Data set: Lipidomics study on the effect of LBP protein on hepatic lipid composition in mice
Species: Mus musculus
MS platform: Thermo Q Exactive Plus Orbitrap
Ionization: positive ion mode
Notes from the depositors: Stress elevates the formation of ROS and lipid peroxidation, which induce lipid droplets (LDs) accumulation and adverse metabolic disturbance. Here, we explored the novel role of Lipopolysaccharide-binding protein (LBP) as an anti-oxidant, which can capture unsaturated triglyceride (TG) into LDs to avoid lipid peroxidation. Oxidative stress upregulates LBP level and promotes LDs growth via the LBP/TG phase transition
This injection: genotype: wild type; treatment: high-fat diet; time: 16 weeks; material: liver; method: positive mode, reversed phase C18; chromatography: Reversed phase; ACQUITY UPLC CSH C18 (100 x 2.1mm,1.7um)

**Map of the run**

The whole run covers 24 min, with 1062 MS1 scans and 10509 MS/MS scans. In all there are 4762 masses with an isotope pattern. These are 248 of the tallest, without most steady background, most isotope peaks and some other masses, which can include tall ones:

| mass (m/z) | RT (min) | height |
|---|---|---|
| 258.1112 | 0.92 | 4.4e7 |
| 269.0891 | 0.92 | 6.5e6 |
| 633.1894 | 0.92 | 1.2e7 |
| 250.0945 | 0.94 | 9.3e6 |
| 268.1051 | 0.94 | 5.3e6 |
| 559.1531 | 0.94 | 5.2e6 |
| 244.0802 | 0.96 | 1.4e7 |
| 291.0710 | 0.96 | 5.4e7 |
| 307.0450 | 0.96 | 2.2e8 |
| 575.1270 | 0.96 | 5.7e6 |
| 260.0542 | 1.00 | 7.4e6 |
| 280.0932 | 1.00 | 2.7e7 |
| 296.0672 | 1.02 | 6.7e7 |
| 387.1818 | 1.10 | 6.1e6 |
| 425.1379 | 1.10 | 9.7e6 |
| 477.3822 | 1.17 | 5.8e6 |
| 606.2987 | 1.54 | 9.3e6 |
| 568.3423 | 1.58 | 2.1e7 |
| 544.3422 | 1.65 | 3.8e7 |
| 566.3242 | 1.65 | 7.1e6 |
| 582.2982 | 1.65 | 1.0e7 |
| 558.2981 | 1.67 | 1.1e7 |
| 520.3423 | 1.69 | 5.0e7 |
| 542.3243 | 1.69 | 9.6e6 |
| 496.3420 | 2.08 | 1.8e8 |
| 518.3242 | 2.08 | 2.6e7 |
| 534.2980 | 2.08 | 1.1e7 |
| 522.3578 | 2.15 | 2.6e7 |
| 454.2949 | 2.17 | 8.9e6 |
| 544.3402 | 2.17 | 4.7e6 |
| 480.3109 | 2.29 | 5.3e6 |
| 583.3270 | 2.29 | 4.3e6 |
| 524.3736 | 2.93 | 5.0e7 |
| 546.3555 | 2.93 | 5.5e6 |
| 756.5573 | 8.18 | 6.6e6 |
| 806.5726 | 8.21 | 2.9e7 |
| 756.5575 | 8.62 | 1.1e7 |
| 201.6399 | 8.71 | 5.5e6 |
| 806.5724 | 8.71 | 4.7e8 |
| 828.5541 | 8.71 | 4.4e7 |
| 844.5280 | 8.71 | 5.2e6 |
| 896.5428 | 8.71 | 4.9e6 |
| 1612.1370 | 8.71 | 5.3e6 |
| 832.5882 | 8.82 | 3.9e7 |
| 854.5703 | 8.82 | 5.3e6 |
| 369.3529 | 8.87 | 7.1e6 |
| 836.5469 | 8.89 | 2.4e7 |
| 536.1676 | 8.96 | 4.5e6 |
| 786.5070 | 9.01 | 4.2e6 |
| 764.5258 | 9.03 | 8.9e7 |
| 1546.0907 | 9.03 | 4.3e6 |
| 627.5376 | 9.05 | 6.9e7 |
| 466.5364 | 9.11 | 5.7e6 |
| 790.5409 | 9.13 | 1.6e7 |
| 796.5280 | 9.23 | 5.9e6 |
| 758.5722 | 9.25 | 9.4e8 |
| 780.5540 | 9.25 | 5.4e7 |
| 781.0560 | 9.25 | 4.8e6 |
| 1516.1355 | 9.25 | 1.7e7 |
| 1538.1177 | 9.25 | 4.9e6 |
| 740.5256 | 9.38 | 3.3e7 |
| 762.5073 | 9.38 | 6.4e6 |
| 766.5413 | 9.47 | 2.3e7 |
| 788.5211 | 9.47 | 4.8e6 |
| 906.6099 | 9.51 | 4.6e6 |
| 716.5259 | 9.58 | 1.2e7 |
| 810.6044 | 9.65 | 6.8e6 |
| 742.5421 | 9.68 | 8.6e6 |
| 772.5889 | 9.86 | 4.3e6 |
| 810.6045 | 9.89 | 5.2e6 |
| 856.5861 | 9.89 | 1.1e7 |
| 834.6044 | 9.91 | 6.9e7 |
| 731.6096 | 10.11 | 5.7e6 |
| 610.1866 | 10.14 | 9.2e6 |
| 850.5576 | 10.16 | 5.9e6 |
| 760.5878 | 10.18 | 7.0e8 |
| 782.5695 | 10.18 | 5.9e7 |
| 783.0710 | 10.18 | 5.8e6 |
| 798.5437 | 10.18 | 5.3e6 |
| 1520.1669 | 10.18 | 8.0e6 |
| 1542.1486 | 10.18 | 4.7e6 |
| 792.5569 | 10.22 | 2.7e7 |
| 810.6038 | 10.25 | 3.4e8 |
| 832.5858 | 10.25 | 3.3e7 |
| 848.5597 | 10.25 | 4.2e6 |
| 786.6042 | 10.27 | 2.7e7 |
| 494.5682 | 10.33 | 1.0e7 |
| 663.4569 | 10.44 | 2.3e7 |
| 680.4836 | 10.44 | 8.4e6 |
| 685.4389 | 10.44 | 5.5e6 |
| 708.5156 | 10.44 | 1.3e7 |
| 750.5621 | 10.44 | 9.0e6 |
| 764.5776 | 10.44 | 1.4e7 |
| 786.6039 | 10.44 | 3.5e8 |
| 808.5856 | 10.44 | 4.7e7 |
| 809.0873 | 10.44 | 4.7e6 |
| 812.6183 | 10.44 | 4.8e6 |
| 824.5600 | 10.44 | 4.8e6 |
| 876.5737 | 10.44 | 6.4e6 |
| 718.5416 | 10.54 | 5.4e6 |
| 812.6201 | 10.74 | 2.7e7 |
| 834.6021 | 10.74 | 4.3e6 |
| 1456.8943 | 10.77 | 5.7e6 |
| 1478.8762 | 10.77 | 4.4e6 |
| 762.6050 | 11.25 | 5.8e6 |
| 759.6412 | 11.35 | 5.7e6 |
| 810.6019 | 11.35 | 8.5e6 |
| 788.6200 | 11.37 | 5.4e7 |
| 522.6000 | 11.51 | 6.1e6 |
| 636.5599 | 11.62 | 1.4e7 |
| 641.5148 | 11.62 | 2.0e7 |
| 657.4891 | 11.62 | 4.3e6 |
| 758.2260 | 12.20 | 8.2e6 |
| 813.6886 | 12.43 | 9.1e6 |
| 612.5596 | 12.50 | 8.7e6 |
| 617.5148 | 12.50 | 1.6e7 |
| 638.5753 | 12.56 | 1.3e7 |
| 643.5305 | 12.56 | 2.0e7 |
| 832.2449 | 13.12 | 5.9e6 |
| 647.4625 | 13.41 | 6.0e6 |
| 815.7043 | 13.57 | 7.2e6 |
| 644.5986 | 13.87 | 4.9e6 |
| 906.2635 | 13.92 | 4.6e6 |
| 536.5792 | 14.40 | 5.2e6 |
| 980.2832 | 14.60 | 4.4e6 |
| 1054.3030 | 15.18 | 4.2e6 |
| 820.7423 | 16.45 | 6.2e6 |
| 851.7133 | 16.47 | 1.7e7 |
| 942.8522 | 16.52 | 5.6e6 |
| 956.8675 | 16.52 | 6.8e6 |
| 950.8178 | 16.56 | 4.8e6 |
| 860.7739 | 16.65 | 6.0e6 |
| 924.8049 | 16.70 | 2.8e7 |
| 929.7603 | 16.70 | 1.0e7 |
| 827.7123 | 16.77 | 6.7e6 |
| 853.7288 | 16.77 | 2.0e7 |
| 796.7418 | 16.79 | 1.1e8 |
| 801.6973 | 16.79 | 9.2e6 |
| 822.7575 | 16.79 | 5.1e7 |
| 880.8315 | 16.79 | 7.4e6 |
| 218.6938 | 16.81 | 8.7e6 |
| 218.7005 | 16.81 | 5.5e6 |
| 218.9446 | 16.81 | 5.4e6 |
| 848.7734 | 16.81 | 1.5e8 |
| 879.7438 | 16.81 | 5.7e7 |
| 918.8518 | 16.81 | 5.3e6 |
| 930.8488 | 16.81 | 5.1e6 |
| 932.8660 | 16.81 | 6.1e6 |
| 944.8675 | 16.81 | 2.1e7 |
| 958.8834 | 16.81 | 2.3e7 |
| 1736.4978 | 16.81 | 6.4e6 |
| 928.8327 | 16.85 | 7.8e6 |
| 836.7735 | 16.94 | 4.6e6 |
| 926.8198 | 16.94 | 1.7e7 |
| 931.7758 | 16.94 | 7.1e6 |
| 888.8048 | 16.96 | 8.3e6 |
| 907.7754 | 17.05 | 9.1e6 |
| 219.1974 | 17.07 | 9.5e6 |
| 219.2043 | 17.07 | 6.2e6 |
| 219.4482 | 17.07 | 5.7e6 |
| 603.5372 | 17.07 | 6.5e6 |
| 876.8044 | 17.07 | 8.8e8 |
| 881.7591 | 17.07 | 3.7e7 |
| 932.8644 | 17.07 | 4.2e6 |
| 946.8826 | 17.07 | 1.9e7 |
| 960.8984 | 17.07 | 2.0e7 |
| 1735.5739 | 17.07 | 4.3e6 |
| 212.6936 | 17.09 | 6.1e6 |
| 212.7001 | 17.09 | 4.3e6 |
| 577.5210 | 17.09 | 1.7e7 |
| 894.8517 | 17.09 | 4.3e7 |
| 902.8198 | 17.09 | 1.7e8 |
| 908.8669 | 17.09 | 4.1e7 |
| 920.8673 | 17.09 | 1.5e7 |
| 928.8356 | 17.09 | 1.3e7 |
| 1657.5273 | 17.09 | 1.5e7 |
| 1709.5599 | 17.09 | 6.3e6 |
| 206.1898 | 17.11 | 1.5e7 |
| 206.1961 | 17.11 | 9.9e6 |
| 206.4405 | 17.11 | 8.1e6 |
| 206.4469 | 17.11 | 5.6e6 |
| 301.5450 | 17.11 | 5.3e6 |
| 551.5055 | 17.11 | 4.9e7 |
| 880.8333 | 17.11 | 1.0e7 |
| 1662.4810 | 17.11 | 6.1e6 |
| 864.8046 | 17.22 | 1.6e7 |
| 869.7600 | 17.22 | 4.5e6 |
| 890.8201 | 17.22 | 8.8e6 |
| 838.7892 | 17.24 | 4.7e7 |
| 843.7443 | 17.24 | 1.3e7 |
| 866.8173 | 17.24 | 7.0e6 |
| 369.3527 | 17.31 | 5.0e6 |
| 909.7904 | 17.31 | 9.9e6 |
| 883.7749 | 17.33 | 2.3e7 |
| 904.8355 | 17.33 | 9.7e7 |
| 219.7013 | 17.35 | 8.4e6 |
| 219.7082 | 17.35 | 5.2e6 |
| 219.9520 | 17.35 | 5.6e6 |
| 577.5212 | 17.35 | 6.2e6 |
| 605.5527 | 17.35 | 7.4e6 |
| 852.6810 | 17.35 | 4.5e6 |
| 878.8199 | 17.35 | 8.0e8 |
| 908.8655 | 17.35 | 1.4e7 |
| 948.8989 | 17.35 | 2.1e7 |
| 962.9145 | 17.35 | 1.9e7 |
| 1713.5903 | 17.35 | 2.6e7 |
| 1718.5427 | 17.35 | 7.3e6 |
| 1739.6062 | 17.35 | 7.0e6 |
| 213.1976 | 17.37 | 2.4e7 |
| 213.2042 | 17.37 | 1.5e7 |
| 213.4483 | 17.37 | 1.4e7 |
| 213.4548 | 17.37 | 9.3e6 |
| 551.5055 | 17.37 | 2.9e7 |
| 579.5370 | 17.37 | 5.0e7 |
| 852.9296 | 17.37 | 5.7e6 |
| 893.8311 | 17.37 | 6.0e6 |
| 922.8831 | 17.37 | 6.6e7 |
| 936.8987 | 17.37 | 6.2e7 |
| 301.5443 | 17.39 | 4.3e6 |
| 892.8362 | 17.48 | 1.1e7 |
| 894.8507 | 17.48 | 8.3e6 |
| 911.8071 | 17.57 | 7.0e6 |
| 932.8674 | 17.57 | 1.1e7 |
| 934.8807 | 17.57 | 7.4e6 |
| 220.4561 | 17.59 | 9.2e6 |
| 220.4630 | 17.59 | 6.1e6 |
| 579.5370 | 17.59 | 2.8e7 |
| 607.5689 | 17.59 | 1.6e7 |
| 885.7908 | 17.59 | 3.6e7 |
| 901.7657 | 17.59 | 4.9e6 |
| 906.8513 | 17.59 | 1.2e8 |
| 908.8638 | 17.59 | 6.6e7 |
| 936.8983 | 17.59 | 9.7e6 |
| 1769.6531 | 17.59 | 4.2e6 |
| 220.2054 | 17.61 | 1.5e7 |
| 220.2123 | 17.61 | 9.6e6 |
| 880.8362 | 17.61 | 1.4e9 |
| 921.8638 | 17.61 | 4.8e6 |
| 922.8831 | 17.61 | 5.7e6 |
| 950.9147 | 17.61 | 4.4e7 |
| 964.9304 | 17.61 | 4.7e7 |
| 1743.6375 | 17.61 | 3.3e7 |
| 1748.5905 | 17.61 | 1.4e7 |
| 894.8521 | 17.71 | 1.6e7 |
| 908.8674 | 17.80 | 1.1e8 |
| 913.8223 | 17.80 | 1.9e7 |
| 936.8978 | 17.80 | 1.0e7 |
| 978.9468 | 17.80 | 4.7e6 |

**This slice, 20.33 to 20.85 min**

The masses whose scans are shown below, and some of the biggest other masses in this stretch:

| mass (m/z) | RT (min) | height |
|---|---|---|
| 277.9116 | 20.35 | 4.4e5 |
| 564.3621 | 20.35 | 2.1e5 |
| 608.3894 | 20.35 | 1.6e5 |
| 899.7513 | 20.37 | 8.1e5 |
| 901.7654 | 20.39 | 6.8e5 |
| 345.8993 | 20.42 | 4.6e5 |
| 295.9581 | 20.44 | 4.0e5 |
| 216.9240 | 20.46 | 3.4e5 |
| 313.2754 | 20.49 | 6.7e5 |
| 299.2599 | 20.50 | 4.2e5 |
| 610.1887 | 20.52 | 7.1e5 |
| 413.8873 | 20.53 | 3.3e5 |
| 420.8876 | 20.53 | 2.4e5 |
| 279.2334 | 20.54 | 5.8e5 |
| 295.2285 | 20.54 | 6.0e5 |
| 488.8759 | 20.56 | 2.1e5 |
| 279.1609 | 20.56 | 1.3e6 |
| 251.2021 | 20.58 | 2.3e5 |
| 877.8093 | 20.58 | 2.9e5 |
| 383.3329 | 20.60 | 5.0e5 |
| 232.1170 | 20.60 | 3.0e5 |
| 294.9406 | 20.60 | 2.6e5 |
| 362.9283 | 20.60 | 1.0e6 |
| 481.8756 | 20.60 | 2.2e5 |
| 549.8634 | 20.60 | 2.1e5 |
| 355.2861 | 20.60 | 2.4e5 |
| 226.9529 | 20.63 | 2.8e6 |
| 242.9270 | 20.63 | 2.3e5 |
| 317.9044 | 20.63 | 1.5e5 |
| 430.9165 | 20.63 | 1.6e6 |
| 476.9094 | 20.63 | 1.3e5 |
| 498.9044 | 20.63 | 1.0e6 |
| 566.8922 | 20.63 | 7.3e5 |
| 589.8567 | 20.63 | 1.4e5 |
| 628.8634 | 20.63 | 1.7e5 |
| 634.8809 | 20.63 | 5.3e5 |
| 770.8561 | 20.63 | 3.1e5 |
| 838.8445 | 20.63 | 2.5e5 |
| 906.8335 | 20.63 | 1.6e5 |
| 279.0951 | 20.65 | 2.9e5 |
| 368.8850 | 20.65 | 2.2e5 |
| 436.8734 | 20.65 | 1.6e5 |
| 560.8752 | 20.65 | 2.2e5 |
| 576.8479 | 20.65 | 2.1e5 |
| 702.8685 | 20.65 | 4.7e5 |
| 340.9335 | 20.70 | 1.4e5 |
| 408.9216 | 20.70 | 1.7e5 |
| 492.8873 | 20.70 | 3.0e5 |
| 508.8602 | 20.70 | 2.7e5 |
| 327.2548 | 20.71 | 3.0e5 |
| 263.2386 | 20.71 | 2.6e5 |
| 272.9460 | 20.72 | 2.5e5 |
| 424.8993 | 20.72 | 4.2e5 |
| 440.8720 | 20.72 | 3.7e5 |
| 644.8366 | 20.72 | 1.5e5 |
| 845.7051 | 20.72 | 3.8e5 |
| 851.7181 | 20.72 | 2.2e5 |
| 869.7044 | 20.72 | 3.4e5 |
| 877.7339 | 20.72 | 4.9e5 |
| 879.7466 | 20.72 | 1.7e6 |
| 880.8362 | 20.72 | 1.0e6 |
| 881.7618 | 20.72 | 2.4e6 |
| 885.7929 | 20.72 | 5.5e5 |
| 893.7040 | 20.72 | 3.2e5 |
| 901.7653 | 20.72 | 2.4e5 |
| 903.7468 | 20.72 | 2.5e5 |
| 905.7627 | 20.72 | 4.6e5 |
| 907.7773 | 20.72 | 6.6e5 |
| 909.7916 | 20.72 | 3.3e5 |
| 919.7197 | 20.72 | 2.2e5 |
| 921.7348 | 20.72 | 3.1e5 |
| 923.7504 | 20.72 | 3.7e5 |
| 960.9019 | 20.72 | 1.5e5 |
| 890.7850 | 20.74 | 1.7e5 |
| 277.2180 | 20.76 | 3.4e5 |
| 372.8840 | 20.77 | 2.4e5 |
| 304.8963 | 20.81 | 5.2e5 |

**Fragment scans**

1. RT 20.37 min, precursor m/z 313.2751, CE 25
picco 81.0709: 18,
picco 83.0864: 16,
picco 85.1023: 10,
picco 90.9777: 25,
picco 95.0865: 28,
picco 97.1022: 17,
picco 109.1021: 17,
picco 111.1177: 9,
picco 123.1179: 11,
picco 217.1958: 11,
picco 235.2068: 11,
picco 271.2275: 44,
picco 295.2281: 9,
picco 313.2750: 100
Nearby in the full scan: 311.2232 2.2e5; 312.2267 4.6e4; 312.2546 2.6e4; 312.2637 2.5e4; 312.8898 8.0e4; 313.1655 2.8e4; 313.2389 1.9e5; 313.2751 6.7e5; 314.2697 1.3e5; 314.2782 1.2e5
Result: The ion is C19H37O3+.
Peak assignments:
- 81.0709 C6H9+
- 83.0864 C6H11+
- 85.1023 C6H13+
- 95.0865 C7H11+
- 97.1022 C7H13+
- 109.1021 C8H13+
- 111.1177 C8H15+
- 123.1179 C9H15+
- 235.2068 C16H27O+
- 313.2750 C19H37O3+ precursor

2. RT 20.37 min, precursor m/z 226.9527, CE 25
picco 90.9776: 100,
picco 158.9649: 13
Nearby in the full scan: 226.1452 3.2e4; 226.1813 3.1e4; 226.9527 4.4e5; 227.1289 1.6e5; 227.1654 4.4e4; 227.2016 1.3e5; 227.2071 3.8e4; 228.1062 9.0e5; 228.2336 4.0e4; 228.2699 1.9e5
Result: Likely salt cluster ion.

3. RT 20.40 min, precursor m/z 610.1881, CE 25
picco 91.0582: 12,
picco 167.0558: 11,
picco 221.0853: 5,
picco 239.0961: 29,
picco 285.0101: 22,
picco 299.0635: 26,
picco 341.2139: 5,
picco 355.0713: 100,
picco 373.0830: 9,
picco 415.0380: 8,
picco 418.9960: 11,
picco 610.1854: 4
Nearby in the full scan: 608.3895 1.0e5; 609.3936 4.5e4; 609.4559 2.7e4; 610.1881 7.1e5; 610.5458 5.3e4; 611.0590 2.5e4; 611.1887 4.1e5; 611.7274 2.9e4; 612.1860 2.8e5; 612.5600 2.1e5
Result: Likely siloxane background ion.

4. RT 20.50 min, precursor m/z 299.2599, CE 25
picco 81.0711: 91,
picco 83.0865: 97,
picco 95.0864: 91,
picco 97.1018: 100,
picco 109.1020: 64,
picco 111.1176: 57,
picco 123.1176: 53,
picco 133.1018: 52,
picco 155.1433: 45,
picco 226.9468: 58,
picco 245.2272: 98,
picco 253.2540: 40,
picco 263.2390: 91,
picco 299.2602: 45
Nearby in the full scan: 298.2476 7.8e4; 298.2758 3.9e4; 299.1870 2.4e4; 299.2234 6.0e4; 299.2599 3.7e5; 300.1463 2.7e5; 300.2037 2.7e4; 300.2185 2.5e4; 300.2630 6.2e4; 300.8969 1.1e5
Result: Likely formula C18H34O3 ([M+H]+, ion C18H35O3+).
Possible structures for C18H34O3 [M+H]+ (probability):
- FA 18:1+1O, CCCCCCCCC1OC1CCCCCCCC(=O)O 0.08
- 10-Oxooctadecanoic acid, CCCCCCCCC(=O)CCCCCCCCC(=O)O 0.05
- 12-Oxooctadecanoic acid, CCCCCCC(=O)CCCCCCCCCCC(=O)O 0.04
- other 0.83
Peak assignments:
- 81.0711 C6H9+
- 83.0865 C6H11+
- 95.0864 C7H11+
- 97.1018 C7H13+
- 109.1020 C8H13+
- 111.1176 C8H15+
- 123.1176 C9H15+
- 133.1018 C10H13+
- 253.2540 C17H33O+ loss of CH2O2
- 263.2390 C18H31O+ loss of 2 H2O
- 299.2602 C18H35O3+ precursor

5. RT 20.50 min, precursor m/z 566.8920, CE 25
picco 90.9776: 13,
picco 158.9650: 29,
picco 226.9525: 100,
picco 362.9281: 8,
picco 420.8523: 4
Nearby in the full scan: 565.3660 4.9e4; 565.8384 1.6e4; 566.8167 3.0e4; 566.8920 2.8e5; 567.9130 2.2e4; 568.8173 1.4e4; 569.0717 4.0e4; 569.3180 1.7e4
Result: Likely salt cluster ion.

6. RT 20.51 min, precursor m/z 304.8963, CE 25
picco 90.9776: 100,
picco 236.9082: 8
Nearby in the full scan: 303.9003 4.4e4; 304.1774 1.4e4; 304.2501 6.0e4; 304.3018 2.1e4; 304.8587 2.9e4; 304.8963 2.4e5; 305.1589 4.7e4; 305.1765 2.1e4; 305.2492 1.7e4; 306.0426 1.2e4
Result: Likely inorganic or metal-containing ion. This scan alone may not settle the call.

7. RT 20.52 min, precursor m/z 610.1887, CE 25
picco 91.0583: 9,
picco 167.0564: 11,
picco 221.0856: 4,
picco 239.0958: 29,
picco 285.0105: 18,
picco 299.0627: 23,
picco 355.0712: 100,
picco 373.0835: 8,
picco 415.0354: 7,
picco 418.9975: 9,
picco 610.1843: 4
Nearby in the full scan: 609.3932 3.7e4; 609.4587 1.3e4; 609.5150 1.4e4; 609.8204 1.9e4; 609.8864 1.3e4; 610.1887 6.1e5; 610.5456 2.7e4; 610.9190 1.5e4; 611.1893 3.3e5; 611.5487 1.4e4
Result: Likely siloxane background ion.

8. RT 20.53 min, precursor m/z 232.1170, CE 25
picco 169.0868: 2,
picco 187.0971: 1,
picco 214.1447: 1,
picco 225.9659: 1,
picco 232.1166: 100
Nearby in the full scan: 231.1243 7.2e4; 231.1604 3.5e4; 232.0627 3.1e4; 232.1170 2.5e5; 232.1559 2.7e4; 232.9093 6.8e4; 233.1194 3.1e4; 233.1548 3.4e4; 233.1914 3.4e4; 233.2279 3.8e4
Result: Ion formula probably C8H19NNaO5+. Another ion of the same compound would help confirm this.

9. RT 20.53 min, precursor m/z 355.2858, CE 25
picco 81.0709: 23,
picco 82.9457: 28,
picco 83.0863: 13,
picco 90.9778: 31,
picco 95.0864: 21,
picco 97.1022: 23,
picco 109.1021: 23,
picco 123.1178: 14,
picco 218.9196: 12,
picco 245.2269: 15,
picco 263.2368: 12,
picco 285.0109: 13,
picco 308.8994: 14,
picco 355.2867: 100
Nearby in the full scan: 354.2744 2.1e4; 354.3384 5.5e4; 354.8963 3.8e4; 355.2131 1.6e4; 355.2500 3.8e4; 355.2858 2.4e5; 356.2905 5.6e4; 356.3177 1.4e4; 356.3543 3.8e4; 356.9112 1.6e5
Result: Ion formula probably C21H39O4+.
Peak assignments:
- 81.0709 C6H9+
- 83.0863 C6H11+
- 95.0864 C7H11+
- 97.1022 C7H13+
- 109.1021 C8H13+
- 123.1178 C9H15+
- 355.2867 C21H39O4+ precursor

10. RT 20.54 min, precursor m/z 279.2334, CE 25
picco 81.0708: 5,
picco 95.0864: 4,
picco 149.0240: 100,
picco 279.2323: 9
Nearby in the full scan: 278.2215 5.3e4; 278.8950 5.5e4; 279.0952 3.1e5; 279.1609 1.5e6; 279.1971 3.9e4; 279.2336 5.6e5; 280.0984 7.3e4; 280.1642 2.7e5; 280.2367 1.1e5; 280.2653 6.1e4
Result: The ion is C18H31O2+. This scan alone may not settle the call. Much of the strong signal is not assigned to this ion. The spectrum may be mixed.

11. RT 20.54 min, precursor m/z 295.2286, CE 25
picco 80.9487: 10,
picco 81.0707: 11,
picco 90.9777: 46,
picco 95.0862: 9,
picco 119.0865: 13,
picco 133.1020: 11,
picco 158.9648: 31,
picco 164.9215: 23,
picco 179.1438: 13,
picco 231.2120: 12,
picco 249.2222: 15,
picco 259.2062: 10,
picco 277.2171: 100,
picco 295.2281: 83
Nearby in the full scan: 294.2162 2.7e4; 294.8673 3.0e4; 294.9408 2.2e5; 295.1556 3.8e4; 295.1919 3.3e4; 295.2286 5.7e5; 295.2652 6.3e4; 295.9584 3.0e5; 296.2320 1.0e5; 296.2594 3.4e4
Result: Likely formula C18H30O3 ([M+H]+, ion C18H31O3+).

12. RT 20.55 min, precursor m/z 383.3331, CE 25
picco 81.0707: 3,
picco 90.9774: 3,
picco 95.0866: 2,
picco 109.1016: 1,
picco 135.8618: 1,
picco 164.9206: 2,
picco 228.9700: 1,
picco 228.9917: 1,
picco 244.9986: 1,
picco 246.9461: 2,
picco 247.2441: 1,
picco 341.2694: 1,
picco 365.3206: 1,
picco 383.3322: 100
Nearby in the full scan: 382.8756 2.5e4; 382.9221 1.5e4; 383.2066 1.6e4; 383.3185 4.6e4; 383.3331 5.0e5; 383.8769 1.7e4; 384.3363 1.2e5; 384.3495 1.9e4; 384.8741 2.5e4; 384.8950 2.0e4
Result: The ion is C27H43O+. This scan alone may not settle the call.

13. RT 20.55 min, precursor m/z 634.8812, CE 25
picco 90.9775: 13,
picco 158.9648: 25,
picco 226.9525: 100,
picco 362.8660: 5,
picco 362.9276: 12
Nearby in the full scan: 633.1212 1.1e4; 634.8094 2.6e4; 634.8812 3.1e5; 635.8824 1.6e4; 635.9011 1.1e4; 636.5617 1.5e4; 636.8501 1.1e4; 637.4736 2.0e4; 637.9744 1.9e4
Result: Likely salt cluster ion.

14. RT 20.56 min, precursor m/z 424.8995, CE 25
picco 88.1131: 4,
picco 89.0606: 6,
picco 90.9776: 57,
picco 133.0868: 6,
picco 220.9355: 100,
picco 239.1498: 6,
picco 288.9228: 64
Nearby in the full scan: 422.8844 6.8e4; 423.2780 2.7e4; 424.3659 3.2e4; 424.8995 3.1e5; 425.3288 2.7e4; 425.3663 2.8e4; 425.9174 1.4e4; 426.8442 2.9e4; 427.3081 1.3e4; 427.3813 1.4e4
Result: By mass alone: 133.0868 C6H13O3+, 89.0606 C4H9O2+. No formula scored well. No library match.

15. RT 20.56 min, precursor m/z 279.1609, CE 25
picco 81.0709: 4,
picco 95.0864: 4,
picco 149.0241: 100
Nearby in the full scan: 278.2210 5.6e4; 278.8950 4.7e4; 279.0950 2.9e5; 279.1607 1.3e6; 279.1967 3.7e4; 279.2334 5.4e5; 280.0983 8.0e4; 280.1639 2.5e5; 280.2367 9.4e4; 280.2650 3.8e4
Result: Likely formula C16H22O4 ([M+H]+, ion C16H23O4+). Likely class: Benzene and substituted derivatives.
Peak assignments:
- 81.0709 C6H9+
- 95.0864 C7H11+
- 149.0241 C8H5O3+

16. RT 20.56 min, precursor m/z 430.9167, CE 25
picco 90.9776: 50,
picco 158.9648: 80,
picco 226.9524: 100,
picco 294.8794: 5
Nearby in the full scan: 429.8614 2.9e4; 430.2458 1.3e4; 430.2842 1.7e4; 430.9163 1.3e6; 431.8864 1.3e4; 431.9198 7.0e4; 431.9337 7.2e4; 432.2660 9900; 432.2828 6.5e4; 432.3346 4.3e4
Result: Likely salt cluster ion.

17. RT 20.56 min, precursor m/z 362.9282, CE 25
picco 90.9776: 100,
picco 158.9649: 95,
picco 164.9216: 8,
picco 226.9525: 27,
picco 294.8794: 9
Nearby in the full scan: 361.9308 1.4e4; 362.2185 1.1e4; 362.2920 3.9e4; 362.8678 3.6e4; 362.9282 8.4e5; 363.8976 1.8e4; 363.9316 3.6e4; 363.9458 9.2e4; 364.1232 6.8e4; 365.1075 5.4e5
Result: Likely salt cluster ion.

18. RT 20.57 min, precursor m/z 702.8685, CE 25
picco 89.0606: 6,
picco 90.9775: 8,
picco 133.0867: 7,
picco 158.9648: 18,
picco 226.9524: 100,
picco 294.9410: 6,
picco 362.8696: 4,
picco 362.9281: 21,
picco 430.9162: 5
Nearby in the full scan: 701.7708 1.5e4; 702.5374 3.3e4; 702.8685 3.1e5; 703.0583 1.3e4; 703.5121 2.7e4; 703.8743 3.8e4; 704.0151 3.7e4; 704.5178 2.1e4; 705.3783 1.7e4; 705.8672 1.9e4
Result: By mass alone: 133.0867 C6H13O3+, 89.0606 C4H9O2+. No formula scored well. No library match.

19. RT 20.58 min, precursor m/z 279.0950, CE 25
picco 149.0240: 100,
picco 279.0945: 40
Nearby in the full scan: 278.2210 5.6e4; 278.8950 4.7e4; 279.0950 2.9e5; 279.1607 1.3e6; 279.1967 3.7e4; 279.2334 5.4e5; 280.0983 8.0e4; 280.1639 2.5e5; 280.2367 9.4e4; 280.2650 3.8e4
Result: Ion formula probably C18H16OP+. This scan alone may not settle the call. Much of the strong signal is not assigned to this ion. The spectrum may be mixed.

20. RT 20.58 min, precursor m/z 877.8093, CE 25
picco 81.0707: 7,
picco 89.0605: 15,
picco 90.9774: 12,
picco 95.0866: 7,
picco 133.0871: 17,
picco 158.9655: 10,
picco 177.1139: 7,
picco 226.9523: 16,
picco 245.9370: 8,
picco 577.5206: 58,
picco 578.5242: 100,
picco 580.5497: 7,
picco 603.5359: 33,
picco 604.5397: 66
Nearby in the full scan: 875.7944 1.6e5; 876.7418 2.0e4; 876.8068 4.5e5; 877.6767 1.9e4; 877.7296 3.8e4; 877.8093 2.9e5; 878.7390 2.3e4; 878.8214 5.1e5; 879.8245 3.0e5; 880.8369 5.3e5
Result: The ion is C55H106NO6+. The selected precursor is its M+1 isotope peak.

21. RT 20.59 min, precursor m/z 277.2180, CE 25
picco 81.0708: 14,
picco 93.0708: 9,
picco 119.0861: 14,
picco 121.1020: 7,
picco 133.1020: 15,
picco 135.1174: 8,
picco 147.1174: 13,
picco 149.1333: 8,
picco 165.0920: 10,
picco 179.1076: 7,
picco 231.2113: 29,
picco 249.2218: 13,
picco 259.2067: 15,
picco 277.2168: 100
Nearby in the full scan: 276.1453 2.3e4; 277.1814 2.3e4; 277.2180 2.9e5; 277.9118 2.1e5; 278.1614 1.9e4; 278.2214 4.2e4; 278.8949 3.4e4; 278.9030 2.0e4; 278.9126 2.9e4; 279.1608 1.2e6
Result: By mass alone: 149.1333 C11H17+, 147.1174 C11H15+, 135.1174 C10H15+, 133.1020 C10H13+, 121.1020 C9H13+, 119.0861 C9H11+, 93.0708 C7H9+, 81.0708 C6H9+. No formula scored well. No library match.

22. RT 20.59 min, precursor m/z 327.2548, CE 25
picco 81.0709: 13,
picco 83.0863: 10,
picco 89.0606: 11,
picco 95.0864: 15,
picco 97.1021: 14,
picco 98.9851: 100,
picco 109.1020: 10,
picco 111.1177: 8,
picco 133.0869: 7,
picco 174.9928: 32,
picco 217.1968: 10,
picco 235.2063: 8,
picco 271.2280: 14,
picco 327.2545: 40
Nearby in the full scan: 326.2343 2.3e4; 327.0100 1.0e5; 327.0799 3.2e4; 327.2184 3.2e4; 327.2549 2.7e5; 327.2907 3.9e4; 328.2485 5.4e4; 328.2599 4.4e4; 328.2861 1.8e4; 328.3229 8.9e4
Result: The ion is C19H35O4+. This scan alone may not settle the call.

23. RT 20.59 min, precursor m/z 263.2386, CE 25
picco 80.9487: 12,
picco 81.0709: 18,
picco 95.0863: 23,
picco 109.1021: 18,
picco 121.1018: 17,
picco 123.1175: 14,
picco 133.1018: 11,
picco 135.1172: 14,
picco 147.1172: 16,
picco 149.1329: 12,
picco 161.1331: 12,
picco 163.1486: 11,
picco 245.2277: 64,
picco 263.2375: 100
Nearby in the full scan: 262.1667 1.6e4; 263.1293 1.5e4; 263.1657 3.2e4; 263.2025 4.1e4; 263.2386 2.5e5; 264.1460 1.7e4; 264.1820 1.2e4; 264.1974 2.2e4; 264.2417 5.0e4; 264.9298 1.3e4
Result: Neutral losses: H2O to 245.2277. Ranked ion formulas (unconfirmed): C18H31O+, score 0.94. If C18H31O+: assigned product ions: 245.2277 C18H29+, 163.1486 C12H19+, 161.1331 C12H17+, 149.1329 C11H17+, 147.1172 C11H15+, 135.1172 C10H15+, 133.1018 C10H13+, 123.1175 C9H15+, 121.1018 C9H13+, 109.1021 C8H13+, 95.0863 C7H11+, 81.0709 C6H9+. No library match.

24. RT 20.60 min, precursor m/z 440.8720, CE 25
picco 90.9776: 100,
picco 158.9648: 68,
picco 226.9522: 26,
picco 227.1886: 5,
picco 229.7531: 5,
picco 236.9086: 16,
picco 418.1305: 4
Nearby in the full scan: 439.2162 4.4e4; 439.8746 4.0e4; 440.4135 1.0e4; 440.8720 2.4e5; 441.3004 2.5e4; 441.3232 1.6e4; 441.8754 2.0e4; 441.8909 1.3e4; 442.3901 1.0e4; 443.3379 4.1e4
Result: Likely inorganic or metal-containing ion.

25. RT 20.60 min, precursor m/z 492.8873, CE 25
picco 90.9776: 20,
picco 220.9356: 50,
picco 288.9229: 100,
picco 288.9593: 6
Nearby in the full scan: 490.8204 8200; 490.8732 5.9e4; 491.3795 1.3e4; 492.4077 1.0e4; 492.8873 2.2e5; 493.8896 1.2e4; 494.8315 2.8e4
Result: Likely inorganic or metal-containing ion.

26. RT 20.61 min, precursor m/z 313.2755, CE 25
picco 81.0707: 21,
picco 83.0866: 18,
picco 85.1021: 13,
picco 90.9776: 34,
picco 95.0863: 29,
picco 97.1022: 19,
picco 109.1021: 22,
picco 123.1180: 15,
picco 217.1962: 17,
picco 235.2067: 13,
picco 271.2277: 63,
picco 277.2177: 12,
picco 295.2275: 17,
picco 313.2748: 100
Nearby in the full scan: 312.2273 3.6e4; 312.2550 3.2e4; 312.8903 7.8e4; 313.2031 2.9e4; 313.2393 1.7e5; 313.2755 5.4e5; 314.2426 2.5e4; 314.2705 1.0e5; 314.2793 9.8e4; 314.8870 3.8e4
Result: The ion is C19H37O3+.
Peak assignments:
- 81.0707 C6H9+
- 83.0866 C6H11+
- 85.1021 C6H13+
- 95.0863 C7H11+
- 97.1022 C7H13+
- 109.1021 C8H13+
- 123.1180 C9H15+
- 217.1962 C16H25+
- 235.2067 C16H27O+
- 313.2748 C19H37O3+ precursor

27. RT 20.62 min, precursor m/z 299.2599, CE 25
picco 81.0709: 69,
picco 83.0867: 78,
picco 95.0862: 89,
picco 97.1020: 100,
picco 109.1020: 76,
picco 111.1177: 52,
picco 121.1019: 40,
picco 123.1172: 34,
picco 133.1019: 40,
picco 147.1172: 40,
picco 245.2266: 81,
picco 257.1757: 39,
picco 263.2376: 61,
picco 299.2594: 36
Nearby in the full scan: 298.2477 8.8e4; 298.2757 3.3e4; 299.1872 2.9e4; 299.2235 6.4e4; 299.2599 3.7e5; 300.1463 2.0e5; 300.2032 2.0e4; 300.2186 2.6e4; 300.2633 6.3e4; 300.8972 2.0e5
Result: Likely formula C18H34O3 ([M+H]+, ion C18H35O3+).
Possible structures for C18H34O3 [M+H]+ (probability):
- FA 18:1+1O, CCCCCCCCC1OC1CCCCCCCC(=O)O 0.08
- 10-Oxooctadecanoic acid, CCCCCCCCC(=O)CCCCCCCCC(=O)O 0.05
- 12-Oxooctadecanoic acid, CCCCCCC(=O)CCCCCCCCCCC(=O)O 0.04
- other 0.83
Peak assignments:
- 81.0709 C6H9+
- 83.0867 C6H11+
- 95.0862 C7H11+
- 97.1020 C7H13+
- 109.1020 C8H13+
- 111.1177 C8H15+
- 121.1019 C9H13+
- 123.1172 C9H15+
- 133.1019 C10H13+
- 147.1172 C11H15+
- 299.2594 C18H35O3+ precursor

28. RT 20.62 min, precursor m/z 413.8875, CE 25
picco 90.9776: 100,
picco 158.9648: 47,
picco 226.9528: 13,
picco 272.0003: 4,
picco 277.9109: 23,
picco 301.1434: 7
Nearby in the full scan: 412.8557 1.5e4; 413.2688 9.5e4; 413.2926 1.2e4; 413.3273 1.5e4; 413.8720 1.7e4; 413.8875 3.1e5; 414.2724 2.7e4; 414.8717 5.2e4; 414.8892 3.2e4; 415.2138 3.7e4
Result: Likely inorganic or metal-containing ion.

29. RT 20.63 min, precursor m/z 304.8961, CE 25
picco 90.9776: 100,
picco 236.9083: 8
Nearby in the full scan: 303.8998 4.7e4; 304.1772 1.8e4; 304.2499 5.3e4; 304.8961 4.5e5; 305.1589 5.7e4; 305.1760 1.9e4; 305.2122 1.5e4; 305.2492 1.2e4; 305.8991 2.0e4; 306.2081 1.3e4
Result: Likely inorganic or metal-containing ion. This scan alone may not settle the call.

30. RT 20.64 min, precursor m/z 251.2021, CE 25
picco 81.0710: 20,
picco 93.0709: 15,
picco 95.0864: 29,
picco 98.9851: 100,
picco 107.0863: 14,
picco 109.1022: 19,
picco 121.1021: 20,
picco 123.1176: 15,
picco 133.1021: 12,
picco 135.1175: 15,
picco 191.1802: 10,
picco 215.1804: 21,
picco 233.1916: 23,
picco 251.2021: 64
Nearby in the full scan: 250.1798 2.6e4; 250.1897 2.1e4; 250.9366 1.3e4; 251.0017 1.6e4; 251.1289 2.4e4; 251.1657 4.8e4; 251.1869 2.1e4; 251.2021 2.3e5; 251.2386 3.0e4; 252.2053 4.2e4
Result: The ion is C16H27O2+.
Peak assignments:
- 81.0710 C6H9+
- 93.0709 C7H9+
- 95.0864 C7H11+
- 107.0863 C8H11+
- 109.1022 C8H13+
- 121.1021 C9H13+
- 123.1176 C9H15+
- 133.1021 C10H13+
- 135.1175 C10H15+
- 191.1802 C14H23+ loss of C2H4O2
- 215.1804 C16H23+ loss of 2 H2O
- 233.1916 C16H25O+ loss of H2O
- 251.2021 C16H27O2+ precursor

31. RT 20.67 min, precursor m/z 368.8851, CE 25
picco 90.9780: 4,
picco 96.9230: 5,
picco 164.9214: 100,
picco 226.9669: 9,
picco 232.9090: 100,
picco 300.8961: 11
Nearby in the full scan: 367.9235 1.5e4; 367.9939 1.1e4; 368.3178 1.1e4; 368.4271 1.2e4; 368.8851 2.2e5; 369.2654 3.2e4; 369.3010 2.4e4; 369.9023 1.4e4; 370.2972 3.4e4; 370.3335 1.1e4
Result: Likely inorganic or metal-containing ion.

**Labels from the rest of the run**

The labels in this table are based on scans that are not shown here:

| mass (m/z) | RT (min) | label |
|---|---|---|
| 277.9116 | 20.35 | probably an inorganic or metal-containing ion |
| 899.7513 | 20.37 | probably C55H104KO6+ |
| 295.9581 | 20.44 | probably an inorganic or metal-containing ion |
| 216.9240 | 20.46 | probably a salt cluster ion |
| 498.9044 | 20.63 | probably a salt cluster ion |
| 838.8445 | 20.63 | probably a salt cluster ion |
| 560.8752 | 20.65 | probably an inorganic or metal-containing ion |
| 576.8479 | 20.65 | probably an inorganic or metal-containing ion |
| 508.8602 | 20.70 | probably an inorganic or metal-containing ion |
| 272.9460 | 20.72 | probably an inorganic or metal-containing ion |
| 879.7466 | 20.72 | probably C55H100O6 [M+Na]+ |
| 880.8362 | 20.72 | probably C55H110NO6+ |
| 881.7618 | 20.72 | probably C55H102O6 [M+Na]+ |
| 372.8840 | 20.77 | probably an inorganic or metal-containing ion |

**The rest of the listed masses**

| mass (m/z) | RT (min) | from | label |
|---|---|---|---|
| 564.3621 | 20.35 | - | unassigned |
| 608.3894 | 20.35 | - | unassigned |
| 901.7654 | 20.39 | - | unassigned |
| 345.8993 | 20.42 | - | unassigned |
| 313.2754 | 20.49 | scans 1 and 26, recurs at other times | C19H37O3+ (perhaps background, or a peak's tail) |
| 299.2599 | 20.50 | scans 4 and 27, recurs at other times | probably C18H34O3 [M+H]+ (perhaps background, or a peak's tail) |
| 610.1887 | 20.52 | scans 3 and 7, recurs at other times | probably a siloxane background ion (perhaps background, or a peak's tail) |
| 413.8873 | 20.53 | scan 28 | probably an inorganic or metal-containing ion |
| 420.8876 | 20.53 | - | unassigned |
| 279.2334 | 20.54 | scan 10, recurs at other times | probably C18H31O2+ (the spectrum may be mixed) (perhaps background, or a peak's tail) |
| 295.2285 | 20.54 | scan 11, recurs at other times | probably C18H30O3 [M+H]+ (perhaps background, or a peak's tail) |
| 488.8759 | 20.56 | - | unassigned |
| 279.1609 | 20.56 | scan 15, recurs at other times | probably C16H22O4 [M+H]+ (perhaps background, or a peak's tail) |
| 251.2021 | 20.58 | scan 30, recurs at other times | C16H27O2+ (perhaps background, or a peak's tail) |
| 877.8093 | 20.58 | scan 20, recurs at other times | perhaps an isotope peak of C55H106NO6+ (perhaps background, or a peak's tail) |
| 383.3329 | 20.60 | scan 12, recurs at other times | probably C27H43O+ (perhaps background, or a peak's tail) |
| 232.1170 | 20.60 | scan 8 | tentatively C8H19NNaO5+ |
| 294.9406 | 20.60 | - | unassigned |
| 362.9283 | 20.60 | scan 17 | probably a salt cluster ion |
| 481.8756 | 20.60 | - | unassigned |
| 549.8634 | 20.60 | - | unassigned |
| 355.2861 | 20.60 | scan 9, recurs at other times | tentatively C21H39O4+ (perhaps background, or a peak's tail) |
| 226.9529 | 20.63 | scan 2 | probably a salt cluster ion |
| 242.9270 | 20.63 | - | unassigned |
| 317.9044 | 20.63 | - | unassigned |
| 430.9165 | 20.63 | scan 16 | probably a salt cluster ion |
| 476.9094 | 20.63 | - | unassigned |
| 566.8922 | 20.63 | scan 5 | probably a salt cluster ion |
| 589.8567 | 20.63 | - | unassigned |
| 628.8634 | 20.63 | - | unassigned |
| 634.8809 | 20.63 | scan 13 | probably a salt cluster ion |
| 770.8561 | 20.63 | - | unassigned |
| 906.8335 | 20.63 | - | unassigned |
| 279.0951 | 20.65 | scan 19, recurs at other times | tentatively C18H16OP+ (the spectrum may be mixed) (perhaps background, or a peak's tail) |
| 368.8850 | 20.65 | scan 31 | probably an inorganic or metal-containing ion |
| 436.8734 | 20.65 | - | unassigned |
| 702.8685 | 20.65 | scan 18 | unassigned |
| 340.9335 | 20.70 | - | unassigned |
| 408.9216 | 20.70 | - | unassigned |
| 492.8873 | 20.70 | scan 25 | probably an inorganic or metal-containing ion |
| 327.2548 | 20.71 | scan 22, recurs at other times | probably C19H35O4+ (perhaps background, or a peak's tail) |
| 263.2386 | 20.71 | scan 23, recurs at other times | unassigned (perhaps background, or a peak's tail) |
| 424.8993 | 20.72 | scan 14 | unassigned |
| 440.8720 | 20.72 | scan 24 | probably an inorganic or metal-containing ion |
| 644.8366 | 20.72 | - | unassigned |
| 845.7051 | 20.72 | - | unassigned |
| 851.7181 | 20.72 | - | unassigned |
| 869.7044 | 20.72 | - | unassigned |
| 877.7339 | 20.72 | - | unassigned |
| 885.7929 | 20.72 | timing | probably [M+Na]+ of the molecule that gives 880.8362 (C55H106O6) |
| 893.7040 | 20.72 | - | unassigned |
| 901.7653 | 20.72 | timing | probably [M+K]+ of the molecule that gives 880.8362 (C55H106O6) |
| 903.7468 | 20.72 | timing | probably [M+2Na-H]+ of the molecule that gives 881.7618 (C55H102O6) |
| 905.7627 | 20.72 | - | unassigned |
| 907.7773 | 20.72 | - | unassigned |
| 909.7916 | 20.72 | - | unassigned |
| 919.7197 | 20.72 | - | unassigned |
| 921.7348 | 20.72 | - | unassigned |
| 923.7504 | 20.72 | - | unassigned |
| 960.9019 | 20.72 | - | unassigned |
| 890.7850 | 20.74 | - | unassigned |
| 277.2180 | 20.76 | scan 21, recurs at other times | unassigned (perhaps background, or a peak's tail) |
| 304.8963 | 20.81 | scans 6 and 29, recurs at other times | probably an inorganic or metal-containing ion (perhaps background, or a peak's tail) |

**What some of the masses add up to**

- At 20.72 min, 2 masses probably come from one molecule, C55H102O6: 881.7618 [M+Na]+ and 903.7468 [M+2Na-H]+.
- At 20.72 min, 3 masses probably come from one molecule, C55H106O6: 880.8362 [M+NH4]+, 885.7929 [M+Na]+ and 901.7653 [M+K]+.